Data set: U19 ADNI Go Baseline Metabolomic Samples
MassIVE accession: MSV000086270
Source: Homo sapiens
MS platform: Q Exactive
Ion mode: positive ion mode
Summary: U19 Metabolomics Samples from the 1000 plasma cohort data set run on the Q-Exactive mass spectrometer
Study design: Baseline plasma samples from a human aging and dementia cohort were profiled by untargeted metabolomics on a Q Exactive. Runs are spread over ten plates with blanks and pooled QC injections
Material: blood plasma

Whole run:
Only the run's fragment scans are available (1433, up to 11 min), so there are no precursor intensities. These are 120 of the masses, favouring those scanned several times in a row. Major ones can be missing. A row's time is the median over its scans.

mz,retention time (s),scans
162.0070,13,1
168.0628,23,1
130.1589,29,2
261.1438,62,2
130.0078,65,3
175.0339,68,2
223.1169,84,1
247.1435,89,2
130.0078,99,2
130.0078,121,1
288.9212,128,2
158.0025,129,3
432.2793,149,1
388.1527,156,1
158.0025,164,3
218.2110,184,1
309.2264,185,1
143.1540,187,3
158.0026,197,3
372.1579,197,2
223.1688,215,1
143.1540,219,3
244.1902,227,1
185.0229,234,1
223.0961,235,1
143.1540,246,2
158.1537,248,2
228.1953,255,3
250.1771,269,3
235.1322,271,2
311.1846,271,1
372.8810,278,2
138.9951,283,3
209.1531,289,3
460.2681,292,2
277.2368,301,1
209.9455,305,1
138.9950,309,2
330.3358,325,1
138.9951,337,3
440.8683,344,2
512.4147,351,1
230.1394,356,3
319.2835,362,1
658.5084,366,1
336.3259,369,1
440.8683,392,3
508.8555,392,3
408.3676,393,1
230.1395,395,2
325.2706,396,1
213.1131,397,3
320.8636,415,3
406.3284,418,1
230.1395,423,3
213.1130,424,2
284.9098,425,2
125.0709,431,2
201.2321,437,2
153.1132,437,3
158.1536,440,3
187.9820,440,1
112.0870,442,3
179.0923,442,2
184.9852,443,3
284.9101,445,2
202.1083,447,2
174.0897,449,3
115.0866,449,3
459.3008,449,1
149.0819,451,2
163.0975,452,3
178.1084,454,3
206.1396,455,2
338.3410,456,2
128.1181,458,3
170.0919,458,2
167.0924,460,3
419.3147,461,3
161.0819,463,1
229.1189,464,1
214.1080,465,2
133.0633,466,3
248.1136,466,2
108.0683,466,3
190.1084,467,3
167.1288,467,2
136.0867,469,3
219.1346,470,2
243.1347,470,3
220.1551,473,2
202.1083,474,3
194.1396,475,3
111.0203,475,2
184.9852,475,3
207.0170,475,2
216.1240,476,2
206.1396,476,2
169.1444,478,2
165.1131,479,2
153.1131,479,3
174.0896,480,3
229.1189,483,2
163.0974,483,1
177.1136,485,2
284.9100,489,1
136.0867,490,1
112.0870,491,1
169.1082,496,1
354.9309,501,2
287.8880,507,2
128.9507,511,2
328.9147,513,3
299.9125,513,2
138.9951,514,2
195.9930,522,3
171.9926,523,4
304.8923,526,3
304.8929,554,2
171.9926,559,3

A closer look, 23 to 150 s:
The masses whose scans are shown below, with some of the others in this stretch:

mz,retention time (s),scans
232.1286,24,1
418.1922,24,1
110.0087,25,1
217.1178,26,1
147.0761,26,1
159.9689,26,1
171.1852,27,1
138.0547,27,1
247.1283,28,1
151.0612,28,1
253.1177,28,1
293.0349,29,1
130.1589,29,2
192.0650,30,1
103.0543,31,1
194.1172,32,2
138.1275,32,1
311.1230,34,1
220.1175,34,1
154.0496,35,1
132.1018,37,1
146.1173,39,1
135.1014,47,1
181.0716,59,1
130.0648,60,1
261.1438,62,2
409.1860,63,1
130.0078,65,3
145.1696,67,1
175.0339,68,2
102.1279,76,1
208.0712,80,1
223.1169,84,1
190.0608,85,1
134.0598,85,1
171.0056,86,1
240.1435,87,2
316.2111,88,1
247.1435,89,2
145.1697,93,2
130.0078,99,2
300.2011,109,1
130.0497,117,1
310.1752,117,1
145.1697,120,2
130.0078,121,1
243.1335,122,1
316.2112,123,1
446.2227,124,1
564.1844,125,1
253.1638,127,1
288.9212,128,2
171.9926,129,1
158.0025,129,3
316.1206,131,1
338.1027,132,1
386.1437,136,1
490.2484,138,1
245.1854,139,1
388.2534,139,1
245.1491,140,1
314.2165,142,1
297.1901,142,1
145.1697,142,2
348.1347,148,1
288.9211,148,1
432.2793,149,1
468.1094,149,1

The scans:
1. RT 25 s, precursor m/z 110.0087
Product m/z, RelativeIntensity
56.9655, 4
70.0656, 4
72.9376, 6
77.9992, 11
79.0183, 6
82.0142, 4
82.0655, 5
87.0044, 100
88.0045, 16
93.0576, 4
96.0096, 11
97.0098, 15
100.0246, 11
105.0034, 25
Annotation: Probably not a sample metabolite as such: magnesium adduct ion, MgC3H4NO2+.

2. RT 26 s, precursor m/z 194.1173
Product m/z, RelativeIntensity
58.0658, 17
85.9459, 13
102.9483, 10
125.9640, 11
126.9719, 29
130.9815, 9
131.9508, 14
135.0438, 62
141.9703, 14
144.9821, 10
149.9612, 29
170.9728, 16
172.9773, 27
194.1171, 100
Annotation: Composition C11H16NO2+; not identified further. A better scan would help confirm this.

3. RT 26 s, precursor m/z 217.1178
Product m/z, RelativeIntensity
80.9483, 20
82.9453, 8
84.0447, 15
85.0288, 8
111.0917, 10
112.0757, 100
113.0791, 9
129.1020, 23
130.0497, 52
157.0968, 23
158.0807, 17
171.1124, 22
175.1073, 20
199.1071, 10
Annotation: [M+H]+ of C9H16N2O4; best candidate, uncertain: N-acetyltheanine, CCNC(=O)CCC(NC(C)=O)C(=O)O.
Possible structures for C9H16N2O4 [M+H]+ (probability):
- N-acetyltheanine, CCNC(=O)CCC(NC(C)=O)C(=O)O: 0.51
- none of these: 0.49
Peak assignments:
- 84.0447 C4H6NO+
- 85.0288 C4H5O2+
- 111.0917 C6H11N2+
- 112.0757 C6H10NO+
- 129.1020 C6H13N2O+ (loss of C3H4O3)
- 130.0497 C5H8NO3+ (loss of C4H9NO)
- 157.0968 C7H13N2O2+ (loss of C2H4O2)
- 158.0807 C7H12NO3+ (loss of C2H5NO)
- 171.1124 C8H15N2O2+ (loss of CH2O2)
- 175.1073 C7H15N2O3+ (loss of C2H2O)
- 199.1071 C9H15N2O3+ (loss of H2O)

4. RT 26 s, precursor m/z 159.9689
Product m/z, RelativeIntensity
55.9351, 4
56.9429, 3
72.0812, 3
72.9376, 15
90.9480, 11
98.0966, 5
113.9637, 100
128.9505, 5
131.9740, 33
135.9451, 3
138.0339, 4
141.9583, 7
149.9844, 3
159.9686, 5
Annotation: Reads as inorganic or metal-containing ion.

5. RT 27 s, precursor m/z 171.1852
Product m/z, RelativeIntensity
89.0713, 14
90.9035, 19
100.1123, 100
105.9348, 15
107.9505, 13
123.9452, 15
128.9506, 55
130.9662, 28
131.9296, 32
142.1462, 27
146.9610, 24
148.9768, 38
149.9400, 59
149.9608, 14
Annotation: Likely formula C10H22N2 ([M+H]+, ion C10H23N2+). Some main peaks are unassigned, so the spectrum may be mixed.

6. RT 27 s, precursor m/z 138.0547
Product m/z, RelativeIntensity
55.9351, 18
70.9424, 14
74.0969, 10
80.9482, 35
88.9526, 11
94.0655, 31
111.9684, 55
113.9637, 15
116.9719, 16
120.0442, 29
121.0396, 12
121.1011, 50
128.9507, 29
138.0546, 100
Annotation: Composition C7H8NO2+; not identified further.

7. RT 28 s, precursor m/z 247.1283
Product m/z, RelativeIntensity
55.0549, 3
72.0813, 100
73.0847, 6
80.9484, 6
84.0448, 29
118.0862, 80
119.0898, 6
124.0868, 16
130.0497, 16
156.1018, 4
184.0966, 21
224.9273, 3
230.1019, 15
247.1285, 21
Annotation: [M+H]+ of C10H18N2O5; best candidate, uncertain: gamma-glutamylvaline, CC(C)C(NC(=O)CCC(N)C(=O)O)C(=O)O.
Possible structures for C10H18N2O5 [M+H]+ (probability):
- gamma-glutamylvaline, CC(C)C(NC(=O)CCC(N)C(=O)O)C(=O)O: 0.70
- 2-amino-5-[[(1S)-1-carboxybutyl]amino]-5-oxopentanoic acid, CCCC(NC(=O)CCC(N)C(=O)O)C(=O)O: 0.04
- none of these: 0.26
Peak assignments:
- 72.0813 C4H10N+
- 84.0448 C4H6NO+
- 118.0862 C5H12NO2+
- 130.0497 C5H8NO3+
- 156.1018 C8H14NO2+ (loss of C2H5NO3)
- 184.0966 C9H14NO3+ (loss of CH5NO2)
- 230.1019 C10H16NO5+ (loss of NH3)
- 247.1285 C10H19N2O5+ precursor

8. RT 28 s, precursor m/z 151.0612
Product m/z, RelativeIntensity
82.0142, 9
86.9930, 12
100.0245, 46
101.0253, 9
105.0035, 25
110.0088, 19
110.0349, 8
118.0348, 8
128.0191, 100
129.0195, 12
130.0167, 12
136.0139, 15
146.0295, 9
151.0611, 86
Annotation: Best ion formula, uncertain: C6H7N4O+. This spectrum alone may not be enough to confirm it. Some main peaks are unassigned, so the spectrum may be mixed.

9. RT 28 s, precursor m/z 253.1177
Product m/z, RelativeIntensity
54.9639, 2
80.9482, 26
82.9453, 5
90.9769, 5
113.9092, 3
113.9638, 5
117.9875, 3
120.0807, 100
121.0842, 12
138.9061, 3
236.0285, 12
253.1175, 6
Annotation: Likely H-Phe-Ser-OH, NC(Cc1ccccc1)C(=O)NC(CO)C(=O)O or a close isomer (C12H16N2O4, [M+H]+).
Peak assignments:
- 120.0807 C8H10N+
- 253.1175 C12H17N2O4+ precursor

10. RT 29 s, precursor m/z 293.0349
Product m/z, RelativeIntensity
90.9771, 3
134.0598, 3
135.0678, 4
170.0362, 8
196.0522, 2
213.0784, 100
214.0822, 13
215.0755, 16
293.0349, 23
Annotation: Likely formula C10H13ClN2O4S ([M+H]+, ion C10H14ClN2O4S+).
Possible structures for C10H13ClN2O4S [M+H]+ (probability):
- O=S(=O)(O)Oc1cc(N2CCNCC2)ccc1Cl (in silico): 0.09
- O=S(=O)(O)Oc1ccc(N2CCNCC2)cc1Cl (in silico): 0.09
- none of these: 0.82
Peak assignments:
- 170.0362 C8H9ClNO+
- 213.0784 C10H14ClN2O+ (loss of SO3)
- 293.0349 C10H14ClN2O4S+ precursor

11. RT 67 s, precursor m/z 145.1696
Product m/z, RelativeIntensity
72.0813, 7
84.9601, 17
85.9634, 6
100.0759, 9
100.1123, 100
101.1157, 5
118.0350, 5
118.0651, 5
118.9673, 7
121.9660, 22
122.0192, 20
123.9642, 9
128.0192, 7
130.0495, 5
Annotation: Likely formula C8H20N2 ([M+H]+, ion C8H21N2+).
Peak assignments:
- 72.0813 C4H10N+ (loss of C4H11N)
- 100.1123 C6H14N+ (loss of C2H7N)

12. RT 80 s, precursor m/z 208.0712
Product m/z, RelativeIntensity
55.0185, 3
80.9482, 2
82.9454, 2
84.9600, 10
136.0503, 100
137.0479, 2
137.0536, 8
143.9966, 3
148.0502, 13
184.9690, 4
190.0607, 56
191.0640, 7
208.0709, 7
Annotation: Likely formula C9H9N3O3 ([M+H]+, ion C9H10N3O3+).
Possible structures for C9H9N3O3 [M+H]+ (probability):
- triazolopropionic acid, O=C(O)CCn1nc2ccccn2c1=O: 0.45
- none of these: 0.55
Peak assignments:
- 136.0503 C6H6N3O+ (loss of C3H4O2)
- 148.0502 C7H6N3O+ (loss of C2H4O2)
- 190.0607 C9H8N3O2+ (loss of H2O)
- 208.0709 C9H10N3O3+ precursor

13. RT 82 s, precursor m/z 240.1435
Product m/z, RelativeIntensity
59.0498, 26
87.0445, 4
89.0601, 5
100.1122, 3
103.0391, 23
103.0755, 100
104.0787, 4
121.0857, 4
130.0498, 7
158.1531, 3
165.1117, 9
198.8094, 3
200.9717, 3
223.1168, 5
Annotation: Likely formula C9H18O6 ([M+NH4]+, ion C9H22NO6+).
Peak assignments:
- 59.0498 C3H7O+
- 87.0445 C4H7O2+
- 89.0601 C4H9O2+
- 103.0391 C4H7O3+
- 103.0755 C5H11O2+
- 121.0857 C5H13O3+
- 165.1117 C7H17O4+ (loss of C2H5NO2)
- 223.1168 C9H19O6+ (loss of NH3)

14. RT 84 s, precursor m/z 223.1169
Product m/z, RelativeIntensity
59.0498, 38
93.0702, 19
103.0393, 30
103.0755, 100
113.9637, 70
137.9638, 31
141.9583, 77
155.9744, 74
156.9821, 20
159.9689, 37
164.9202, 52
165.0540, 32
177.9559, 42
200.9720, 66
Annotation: Appears at about the same time as scan 13, and the two masses fit one molecule, C9H18O6, as [M+NH4]+ there and [M+H]+ here. That would make the ion C9H19O6+.

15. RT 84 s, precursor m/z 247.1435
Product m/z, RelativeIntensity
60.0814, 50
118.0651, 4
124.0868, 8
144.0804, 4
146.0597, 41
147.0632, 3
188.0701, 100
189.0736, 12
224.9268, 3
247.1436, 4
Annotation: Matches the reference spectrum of Hypaphorine. Formula C14H18N2O2, ion [M+H]+, structure C[N+](C)(C)C(Cc1c[nH]c2ccccc12)C(=O)[O-].
Peak assignments:
- 60.0814 C3H10N+ protonated trimethylamine
- 118.0651 C8H8N+ (*c1c[nH]c2ccccc12)
- 144.0804 C10H10N+
- 146.0597 C9H8NO+
- 188.0701 C11H10NO2+ (loss of C3H9N)
- 247.1436 C14H19N2O2+ precursor

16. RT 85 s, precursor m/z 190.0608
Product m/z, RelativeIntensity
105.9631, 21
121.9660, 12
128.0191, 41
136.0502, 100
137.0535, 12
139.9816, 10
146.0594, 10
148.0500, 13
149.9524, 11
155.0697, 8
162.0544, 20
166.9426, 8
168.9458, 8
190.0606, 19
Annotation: Best ion formula, uncertain: C9H8N3O2+.

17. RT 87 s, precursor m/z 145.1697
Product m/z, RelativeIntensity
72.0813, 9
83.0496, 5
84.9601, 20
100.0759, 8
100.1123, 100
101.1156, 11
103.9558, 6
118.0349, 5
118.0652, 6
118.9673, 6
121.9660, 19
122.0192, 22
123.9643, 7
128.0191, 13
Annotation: Likely formula C8H20N2 ([M+H]+, ion C8H21N2+).
Peak assignments:
- 72.0813 C4H10N+ (loss of C4H11N)
- 100.1123 C6H14N+ (loss of C2H7N)

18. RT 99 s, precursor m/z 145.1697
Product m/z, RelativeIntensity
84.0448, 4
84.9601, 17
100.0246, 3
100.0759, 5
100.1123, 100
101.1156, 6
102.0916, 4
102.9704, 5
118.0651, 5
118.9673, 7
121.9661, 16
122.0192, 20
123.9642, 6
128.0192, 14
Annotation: Likely formula C8H20N2 ([M+H]+, ion C8H21N2+).
Peak assignments:
- 100.1123 C6H14N+ (loss of C2H7N)

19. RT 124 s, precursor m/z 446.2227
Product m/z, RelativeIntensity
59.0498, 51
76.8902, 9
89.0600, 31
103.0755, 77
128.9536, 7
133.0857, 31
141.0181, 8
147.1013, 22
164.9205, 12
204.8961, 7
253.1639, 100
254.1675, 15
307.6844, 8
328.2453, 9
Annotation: Low-mass fragments fit 147.1013 C7H15O3+, 141.0181 C6H5O4+, 133.0857 C6H13O3+, 103.0755 C5H11O2+, 89.0600 C4H9O2+. Often a marker: 133.0857 (polyethylene glycol unit), 89.0600 (polyethylene glycol unit); isomers are possible. Formula: undetermined. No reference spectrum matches.

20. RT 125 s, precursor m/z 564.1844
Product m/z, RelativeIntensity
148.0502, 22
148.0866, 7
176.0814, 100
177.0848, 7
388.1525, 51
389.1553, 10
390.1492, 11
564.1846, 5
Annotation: Likely formula C25H30ClN5O8 ([M+H]+, ion C25H31ClN5O8+).
Possible structures for C25H30ClN5O8 [M+H]+ (probability):
- O=C(O)C1OC(Oc2ccc(N3CCN(CCCn4nc5ccccn5c4=O)CC3)cc2Cl)C(O)C(O)C1O (in silico): 0.21
- none of these: 0.79
Peak assignments:
- 148.0502 C7H6N3O+
- 148.0866 C8H10N3+
- 176.0814 C9H10N3O+
- 390.1492 C24H23ClN2O+•
- 564.1846 C25H31ClN5O8+ precursor

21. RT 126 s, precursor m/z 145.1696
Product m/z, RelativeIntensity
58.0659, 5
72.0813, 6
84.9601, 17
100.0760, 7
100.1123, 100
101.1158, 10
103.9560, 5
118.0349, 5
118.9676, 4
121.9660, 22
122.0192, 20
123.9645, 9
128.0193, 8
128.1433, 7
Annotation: Likely formula C8H20N2 ([M+H]+, ion C8H21N2+). Class: Organonitrogen compounds.
Possible structures for C8H20N2 [M+H]+ (probability):
- N,N'-diethylbutane-1,4-diamine, CCNCCCCNCC: 0.27
- none of these: 0.73
Peak assignments:
- 58.0659 C3H8N+ (loss of C5H13N)
- 72.0813 C4H10N+ (loss of C4H11N)
- 100.1123 C6H14N+ (loss of C2H7N)
- 128.1433 C8H18N+ (loss of NH3)

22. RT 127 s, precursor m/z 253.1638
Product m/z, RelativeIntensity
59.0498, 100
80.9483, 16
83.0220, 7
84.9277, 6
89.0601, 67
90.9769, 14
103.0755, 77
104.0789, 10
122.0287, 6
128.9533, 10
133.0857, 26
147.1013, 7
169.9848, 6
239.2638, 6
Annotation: Best ion formula, uncertain: C11H25O6+. This spectrum alone may not be enough to confirm it.
Possible structures for C11H24O6 [M+H]+ (probability):
- 2,5,8,11,14-Pentaoxahexadecan-16-ol, COCCOCCOCCOCCOCCO: 0.50
- none of these: 0.50
Peak assignments:
- 59.0498 C3H7O+
- 89.0601 C4H9O2+
- 103.0755 C5H11O2+
- 133.0857 C6H13O3+
- 147.1013 C7H15O3+

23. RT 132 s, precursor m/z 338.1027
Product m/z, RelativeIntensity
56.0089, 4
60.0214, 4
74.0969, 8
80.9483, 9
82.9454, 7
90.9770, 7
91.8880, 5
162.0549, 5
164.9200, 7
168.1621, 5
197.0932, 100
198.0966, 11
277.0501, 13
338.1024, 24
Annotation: Best ion formula, uncertain: C14H21NNaO5S+.
Peak assignments:
- 74.0969 C4H12N+
- 162.0549 C9H8NO2+
- 197.0932 C12H14NaO+
- 277.0501 C12H14NaO4S+ (loss of C2H7NO)
- 338.1024 C14H21NNaO5S+ precursor

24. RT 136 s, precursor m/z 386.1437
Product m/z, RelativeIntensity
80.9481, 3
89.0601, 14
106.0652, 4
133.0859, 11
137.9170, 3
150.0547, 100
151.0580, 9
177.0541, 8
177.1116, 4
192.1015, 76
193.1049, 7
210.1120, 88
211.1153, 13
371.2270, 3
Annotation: Composition C17H24NO9+; not identified further.
Peak assignments:
- 89.0601 C4H9O2+
- 133.0859 C6H13O3+
- 150.0547 C8H8NO2+
- 177.0541 C10H9O3+
- 177.1116 C8H17O4+
- 192.1015 C11H14NO2+
- 210.1120 C11H16NO3+

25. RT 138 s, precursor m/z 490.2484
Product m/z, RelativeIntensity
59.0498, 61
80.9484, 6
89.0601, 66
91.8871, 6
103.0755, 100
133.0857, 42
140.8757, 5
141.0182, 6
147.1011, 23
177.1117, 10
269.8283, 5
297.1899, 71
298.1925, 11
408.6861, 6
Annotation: Best ion formula, uncertain: C19H40NO13+.
Peak assignments:
- 59.0498 C3H7O+
- 89.0601 C4H9O2+
- 103.0755 C5H11O2+
- 133.0857 C6H13O3+
- 141.0182 C6H5O4+
- 147.1011 C7H15O3+
- 177.1117 C8H17O4+
- 297.1899 C13H29O7+

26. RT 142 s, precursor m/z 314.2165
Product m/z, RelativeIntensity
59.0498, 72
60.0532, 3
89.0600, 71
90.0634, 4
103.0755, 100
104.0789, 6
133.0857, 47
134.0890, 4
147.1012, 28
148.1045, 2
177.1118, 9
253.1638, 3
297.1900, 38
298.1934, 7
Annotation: Likely hexaethylene glycol monomethyl ether, COCCOCCOCCOCCOCCOCCO (C13H28O7, [M+NH4]+). Class: Organooxygen compounds.
Possible structures for C13H28O7 [M+NH4]+ (probability):
- hexaethylene glycol monomethyl ether, COCCOCCOCCOCCOCCOCCO: 0.78
- none of these: 0.22
Peak assignments:
- 59.0498 C3H7O+
- 89.0600 C4H9O2+
- 103.0755 C5H11O2+ (*CCOCCOC)
- 133.0857 C6H13O3+
- 147.1012 C7H15O3+ (*CCOCCOCCOC)
- 297.1900 C13H29O7+ (loss of NH3)

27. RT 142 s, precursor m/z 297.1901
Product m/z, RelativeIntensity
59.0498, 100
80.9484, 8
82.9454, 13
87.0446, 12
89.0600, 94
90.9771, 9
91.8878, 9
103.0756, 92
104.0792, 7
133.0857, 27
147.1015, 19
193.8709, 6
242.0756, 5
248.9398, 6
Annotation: Appears at about the same time as scan 26, and together they fit one molecule, C13H28O7, as [M+NH4]+ there and [M+H]+ here. [M+H]+ of C13H28O7; best candidate, uncertain: hexaethylene glycol monomethyl ether, COCCOCCOCCOCCOCCOCCO.
Possible structures for C13H28O7 [M+H]+ (probability):
- hexaethylene glycol monomethyl ether, COCCOCCOCCOCCOCCOCCO: 0.68
- none of these: 0.32
Peak assignments:
- 59.0498 C3H7O+
- 87.0446 C4H7O2+
- 89.0600 C4H9O2+
- 103.0756 C5H11O2+
- 133.0857 C6H13O3+
- 147.1015 C7H15O3+

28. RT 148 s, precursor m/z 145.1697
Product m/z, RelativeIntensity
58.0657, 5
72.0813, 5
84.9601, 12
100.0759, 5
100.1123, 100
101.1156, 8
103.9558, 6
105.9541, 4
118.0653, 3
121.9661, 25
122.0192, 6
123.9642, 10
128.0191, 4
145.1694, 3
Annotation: Likely formula C8H20N2 ([M+H]+, ion C8H21N2+). Class: Organonitrogen compounds.
Possible structures for C8H20N2 [M+H]+ (probability):
- N,N'-diethylbutane-1,4-diamine, CCNCCCCNCC: 0.28
- none of these: 0.72
Peak assignments:
- 58.0657 C3H8N+ (loss of C5H13N)
- 72.0813 C4H10N+ (loss of C4H11N)
- 100.1123 C6H14N+ (loss of C2H7N)
- 145.1694 C8H21N2+ precursor

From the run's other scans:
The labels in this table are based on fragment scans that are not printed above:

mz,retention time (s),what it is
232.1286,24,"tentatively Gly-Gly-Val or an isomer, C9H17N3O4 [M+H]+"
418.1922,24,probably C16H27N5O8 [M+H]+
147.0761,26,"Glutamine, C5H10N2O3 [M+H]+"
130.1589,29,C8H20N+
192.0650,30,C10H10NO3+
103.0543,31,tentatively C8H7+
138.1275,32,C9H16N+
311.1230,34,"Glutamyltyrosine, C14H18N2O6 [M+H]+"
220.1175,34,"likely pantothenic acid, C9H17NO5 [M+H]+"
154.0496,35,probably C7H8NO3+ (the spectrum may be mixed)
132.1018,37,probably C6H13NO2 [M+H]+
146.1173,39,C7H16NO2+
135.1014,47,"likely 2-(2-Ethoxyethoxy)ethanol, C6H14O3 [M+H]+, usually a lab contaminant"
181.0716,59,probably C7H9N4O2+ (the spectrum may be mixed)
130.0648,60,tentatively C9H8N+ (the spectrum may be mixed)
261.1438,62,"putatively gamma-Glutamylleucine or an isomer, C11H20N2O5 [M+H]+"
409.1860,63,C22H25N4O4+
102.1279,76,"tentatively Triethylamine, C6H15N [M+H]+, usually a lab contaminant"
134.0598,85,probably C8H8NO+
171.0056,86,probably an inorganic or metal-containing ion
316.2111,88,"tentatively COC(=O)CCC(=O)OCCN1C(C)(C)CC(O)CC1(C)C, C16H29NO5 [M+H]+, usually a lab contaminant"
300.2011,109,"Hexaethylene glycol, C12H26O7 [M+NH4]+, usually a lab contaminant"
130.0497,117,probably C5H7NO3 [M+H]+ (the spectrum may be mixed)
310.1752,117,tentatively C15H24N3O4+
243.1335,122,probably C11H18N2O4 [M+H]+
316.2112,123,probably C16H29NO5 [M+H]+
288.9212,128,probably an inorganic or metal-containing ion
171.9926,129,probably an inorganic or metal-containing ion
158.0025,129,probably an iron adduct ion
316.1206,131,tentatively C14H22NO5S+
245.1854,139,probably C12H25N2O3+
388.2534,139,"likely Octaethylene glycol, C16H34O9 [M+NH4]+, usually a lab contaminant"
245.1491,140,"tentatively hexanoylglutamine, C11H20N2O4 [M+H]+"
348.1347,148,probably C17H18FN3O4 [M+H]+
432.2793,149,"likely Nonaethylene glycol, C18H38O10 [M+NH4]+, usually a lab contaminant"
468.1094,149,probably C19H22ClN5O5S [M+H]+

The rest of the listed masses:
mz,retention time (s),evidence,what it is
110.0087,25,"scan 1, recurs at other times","probably a magnesium adduct ion (perhaps background, or a peak's tail)"
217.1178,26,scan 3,"tentatively N-acetyltheanine, C9H16N2O4 [M+H]+"
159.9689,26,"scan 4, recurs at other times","probably an inorganic or metal-containing ion (perhaps background, or a peak's tail)"
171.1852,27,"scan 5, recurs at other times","probably C10H22N2 [M+H]+ (the spectrum may be mixed) (perhaps background, or a peak's tail)"
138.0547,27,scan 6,probably C7H8NO2+
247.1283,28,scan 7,"tentatively gamma-glutamylvaline, C10H18N2O5 [M+H]+"
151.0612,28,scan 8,tentatively C6H7N4O+ (the spectrum may be mixed)
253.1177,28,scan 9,"likely H-Phe-Ser-OH or an isomer, C12H16N2O4 [M+H]+"
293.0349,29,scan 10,probably C10H13ClN2O4S [M+H]+
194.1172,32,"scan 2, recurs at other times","probably C11H16NO2+ (perhaps background, or a peak's tail)"
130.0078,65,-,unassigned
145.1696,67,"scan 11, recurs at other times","probably C8H20N2 [M+H]+ (perhaps background, or a peak's tail)"
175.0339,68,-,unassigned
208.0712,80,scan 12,probably C9H9N3O3 [M+H]+
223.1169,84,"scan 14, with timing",probably [M+H]+ of the molecule that gives 240.1435 (C9H18O6)
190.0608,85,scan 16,tentatively C9H8N3O2+
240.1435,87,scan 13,probably C9H18O6 [M+NH4]+
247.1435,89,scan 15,"putatively Hypaphorine, C14H18N2O2 [M+H]+"
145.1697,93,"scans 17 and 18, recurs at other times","probably C8H20N2 [M+H]+ (perhaps background, or a peak's tail)"
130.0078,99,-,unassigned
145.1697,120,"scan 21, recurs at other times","probably C8H20N2 [M+H]+ (perhaps background, or a peak's tail)"
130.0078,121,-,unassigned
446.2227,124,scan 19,unassigned
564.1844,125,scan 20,probably C25H30ClN5O8 [M+H]+
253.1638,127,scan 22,tentatively C11H25O6+
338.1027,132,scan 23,tentatively C14H21NNaO5S+
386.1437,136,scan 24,C17H24NO9+
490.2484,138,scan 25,tentatively C19H40NO13+
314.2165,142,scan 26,"likely hexaethylene glycol monomethyl ether, C13H28O7 [M+NH4]+, usually a lab contaminant"
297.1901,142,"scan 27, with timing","probably [M+H]+ of the molecule that gives 314.2165 (likely hexaethylene glycol monomethyl ether), usually a lab contaminant"
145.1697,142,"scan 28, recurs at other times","probably C8H20N2 [M+H]+ (perhaps background, or a peak's tail)"
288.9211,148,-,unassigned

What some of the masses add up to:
- At 87 s, 2 masses probably come from one molecule, C9H18O6: 240.1435 [M+NH4]+ and 223.1169 [M+H]+.
- At 142 s, 2 masses probably come from one molecule, likely hexaethylene glycol monomethyl ether (C13H28O7), usually a lab contaminant: 314.2165 [M+NH4]+ and 297.1901 [M+H]+.